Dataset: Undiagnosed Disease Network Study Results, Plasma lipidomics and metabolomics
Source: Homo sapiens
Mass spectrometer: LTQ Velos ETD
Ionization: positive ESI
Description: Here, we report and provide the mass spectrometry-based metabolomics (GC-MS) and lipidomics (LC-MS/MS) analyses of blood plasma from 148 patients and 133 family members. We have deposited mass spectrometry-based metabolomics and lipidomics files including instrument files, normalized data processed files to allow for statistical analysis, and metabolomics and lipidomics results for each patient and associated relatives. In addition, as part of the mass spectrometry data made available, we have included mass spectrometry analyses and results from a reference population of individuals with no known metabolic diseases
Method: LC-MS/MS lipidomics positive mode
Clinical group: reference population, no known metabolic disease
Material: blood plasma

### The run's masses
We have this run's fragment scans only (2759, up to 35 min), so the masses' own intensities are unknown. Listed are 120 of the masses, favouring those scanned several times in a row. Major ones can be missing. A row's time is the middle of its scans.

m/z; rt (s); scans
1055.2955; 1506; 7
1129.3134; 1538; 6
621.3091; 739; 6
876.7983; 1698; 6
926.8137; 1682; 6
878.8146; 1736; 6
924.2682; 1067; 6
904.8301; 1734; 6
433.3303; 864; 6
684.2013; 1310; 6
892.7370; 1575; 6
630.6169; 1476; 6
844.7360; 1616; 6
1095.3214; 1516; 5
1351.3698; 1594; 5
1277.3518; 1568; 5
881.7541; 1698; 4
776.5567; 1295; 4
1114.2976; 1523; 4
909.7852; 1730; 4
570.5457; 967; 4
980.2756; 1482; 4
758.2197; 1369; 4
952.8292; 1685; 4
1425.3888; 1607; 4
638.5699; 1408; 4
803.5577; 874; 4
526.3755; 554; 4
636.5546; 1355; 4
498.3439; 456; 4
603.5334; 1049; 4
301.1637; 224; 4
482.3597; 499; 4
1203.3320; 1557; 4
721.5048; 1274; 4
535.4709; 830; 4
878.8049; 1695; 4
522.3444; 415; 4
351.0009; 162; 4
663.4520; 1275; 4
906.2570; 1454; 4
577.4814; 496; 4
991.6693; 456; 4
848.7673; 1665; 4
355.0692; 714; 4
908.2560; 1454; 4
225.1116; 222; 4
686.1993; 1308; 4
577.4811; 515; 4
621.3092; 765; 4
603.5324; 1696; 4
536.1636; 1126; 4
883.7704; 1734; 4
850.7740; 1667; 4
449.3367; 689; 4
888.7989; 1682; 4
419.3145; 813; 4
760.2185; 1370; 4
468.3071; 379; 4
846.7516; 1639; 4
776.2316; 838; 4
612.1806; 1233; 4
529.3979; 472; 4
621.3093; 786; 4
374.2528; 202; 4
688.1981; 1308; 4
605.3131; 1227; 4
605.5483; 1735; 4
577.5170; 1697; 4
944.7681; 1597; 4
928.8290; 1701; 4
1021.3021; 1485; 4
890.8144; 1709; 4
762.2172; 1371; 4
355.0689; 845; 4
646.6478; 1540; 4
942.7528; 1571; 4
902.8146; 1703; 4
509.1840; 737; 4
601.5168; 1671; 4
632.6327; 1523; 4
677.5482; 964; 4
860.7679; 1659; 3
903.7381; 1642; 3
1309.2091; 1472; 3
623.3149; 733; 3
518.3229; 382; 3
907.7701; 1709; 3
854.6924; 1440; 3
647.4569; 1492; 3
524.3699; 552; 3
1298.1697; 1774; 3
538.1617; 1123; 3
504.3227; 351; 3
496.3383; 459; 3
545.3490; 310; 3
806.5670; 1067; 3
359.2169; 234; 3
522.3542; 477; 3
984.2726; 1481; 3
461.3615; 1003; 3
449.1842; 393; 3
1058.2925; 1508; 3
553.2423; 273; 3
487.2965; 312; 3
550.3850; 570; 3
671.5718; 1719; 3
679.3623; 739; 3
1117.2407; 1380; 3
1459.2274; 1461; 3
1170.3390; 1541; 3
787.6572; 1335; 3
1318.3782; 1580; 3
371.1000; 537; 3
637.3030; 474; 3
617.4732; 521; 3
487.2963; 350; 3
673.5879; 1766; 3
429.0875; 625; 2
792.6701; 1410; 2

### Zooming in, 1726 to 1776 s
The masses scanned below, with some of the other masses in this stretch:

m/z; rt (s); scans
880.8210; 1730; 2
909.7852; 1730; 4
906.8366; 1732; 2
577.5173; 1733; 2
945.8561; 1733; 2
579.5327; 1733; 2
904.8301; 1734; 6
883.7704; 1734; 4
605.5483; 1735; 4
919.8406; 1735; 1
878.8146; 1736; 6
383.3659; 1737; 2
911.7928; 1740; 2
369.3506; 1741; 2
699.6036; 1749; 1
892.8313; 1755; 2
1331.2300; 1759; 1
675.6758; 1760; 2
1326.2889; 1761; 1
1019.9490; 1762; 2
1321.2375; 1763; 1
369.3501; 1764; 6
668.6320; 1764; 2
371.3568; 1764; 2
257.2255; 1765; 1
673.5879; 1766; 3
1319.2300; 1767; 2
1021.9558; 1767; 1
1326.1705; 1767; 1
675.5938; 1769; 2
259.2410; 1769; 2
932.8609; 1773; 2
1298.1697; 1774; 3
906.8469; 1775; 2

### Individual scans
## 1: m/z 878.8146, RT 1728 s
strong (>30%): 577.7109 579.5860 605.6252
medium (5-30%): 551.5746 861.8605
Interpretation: Tentative composition C55H108NO6+. This scan alone may not settle the call.

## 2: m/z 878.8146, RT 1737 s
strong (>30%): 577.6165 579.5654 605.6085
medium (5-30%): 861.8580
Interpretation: Tentative composition C55H108NO6+. This scan alone may not settle the call. Estimated probability 0.74.

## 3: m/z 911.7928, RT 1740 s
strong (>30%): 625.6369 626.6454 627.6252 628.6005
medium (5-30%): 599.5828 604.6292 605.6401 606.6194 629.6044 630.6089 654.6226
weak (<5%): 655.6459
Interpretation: Tentative composition C57H106NaO6+.

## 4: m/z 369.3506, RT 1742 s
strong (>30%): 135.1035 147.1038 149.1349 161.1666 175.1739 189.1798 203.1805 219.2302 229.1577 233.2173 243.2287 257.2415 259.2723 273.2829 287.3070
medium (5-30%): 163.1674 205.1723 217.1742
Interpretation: Ion formula C27H45+; adduct and structure open. This scan alone may not settle the call. Some main peaks are unassigned, so the spectrum may be mixed.

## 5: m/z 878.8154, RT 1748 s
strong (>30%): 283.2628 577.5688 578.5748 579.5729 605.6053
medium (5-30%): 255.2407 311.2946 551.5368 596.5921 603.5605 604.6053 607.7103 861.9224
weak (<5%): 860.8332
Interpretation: Ion formula C55H108NO6+; adduct and structure open.

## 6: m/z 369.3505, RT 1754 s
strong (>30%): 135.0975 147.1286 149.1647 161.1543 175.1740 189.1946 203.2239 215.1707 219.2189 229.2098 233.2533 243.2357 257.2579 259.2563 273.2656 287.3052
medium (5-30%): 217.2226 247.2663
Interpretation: Tentative composition C27H45+. This scan alone may not settle the call. Some main peaks are unassigned, so the spectrum may be mixed.

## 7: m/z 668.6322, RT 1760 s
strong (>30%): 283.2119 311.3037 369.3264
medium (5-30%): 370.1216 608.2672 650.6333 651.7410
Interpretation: Ion formula C45H82NO2+; adduct and structure open. This scan alone may not settle the call. Some main peaks are unassigned, so the spectrum may be mixed.

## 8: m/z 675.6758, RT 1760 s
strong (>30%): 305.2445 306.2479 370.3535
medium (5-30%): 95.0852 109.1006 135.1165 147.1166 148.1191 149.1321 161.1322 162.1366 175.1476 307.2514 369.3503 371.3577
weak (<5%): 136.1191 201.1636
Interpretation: Low-mass fragments fit 161.1322 C12H17+, 149.1321 C11H17+, 147.1166 C11H15+, 135.1165 C10H15+, 109.1006 C8H13+, 95.0852 C7H11+. No formula scored well. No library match.

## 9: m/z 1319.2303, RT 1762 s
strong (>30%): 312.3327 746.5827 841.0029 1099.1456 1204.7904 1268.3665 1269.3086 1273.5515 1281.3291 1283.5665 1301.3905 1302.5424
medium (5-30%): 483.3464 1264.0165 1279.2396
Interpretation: Tentative composition C90H160NO4+. Another ion of the same compound would help confirm this.

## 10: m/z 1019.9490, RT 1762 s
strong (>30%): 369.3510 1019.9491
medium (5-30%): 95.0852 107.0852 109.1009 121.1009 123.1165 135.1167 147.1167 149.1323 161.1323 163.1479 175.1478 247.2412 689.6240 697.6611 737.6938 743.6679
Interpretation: C72H123O2+; most likely C72H122O2 as [M+H]+. No structure assigned. This scan alone may not settle the call. Estimated probability 0.71.
Peak formulas, by exact mass:
  95.0852 C7H11+
  107.0852 C8H11+
  109.1009 C8H13+
  121.1009 C9H13+
  123.1165 C9H15+
  135.1167 C10H15+
  147.1167 C11H15+
  149.1323 C11H17+
  161.1323 C12H17+
  163.1479 C12H19+
  175.1478 C13H19+
  247.2412 C18H31+
  369.3510 C27H45+
  689.6240 C48H81O2+
  697.6611 C51H85+
  737.6938 C54H89+
  743.6679 C52H87O2+
  1019.9491 precursor
Possible structures for C72H122O2 [M+H]+ (probability):
  0.25 CC(C)CCCC(C)C1CCC2C3CC=C4CC(CCCCCCCCC=CCCCCCCCC(=O)OC5CCC6(C)C(=CCC7C6CCC6(C)C(C(C)CCCC(C)C)CCC76)C5)CCC4(C)C3CCC12C
  0.75 other

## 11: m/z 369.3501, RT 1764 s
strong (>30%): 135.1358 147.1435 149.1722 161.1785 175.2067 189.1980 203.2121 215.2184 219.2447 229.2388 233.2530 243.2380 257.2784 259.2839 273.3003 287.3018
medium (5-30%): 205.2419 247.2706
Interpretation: Tentative composition C27H45+. This scan alone may not settle the call. Some main peaks are unassigned, so the spectrum may be mixed.

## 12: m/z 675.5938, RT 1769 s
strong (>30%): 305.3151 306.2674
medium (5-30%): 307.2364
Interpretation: Tentative composition C45H78NaO2+. What was isolated is the M+2 isotope of that ion.

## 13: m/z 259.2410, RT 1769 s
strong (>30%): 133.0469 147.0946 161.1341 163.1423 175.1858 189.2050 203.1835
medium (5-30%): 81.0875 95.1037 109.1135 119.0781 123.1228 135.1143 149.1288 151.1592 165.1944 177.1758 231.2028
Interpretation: Ion formula C19H31+; adduct and structure open. This scan alone may not settle the call. Some main peaks are unassigned, so the spectrum may be mixed.

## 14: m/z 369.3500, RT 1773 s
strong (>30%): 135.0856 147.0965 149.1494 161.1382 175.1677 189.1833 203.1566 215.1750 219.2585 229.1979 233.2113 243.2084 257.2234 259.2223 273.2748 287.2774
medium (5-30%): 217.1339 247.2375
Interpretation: Tentative composition C27H45+. This scan alone may not settle the call. Some main peaks are unassigned, so the spectrum may be mixed.

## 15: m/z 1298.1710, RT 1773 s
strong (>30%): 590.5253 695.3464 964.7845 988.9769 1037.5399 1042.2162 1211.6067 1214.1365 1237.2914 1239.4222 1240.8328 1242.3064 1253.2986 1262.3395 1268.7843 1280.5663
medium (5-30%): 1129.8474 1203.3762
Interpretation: Tentative composition C90H153O4+. Another ion of the same compound would help confirm this.

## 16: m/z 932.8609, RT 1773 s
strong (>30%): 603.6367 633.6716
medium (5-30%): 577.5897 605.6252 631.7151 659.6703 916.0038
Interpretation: Tentative composition C59H114NO6+.

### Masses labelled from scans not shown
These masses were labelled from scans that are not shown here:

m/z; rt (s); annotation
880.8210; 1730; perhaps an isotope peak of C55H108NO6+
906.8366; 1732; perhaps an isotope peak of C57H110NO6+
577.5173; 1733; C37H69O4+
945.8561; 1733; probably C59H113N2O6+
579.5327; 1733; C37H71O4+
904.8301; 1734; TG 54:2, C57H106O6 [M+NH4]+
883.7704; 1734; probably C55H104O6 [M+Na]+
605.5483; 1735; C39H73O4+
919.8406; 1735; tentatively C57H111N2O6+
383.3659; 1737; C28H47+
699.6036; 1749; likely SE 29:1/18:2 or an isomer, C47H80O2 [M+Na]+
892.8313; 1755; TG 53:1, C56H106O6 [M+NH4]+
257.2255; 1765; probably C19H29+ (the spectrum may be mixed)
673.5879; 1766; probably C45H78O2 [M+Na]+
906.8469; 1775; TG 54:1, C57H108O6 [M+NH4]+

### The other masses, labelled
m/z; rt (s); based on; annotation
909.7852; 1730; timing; probably [M+Na]+ of the molecule that gives 904.8301 (TG 54:2)
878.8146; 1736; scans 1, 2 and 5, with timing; probably [M+NH4]+ of the molecule that gives 883.7704 (C55H104O6)
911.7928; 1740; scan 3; perhaps an isotope peak of C57H106NaO6+
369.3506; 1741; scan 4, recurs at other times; probably C27H45+ (the spectrum may be mixed) (perhaps background, or a peak's tail)
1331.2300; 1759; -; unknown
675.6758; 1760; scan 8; unknown
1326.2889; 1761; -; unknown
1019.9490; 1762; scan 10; probably C72H122O2 [M+H]+
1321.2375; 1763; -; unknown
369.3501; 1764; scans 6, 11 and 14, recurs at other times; tentatively C27H45+ (the spectrum may be mixed) (perhaps background, or a peak's tail)
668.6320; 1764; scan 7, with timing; probably [M+NH4]+ of the molecule that gives 673.5879 (C45H78O2)
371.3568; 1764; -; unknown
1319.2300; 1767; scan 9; tentatively C90H160NO4+
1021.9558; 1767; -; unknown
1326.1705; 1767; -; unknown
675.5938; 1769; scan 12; perhaps an isotope peak of C45H78NaO2+
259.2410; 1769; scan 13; probably C19H31+ (the spectrum may be mixed)
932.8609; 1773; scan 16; tentatively C59H114NO6+
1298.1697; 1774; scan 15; tentatively C90H153O4+

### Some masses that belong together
- At 1734 s, 2 masses probably come from one molecule, TG 54:2 (C57H106O6): 904.8301 [M+NH4]+ and 909.7852 [M+Na]+.
- At 1734 s, 2 masses probably come from one molecule, C55H104O6: 883.7704 [M+Na]+ and 878.8146 [M+NH4]+.
- At 1766 s, 2 masses probably come from one molecule, C45H78O2: 673.5879 [M+Na]+ and 668.6320 [M+NH4]+.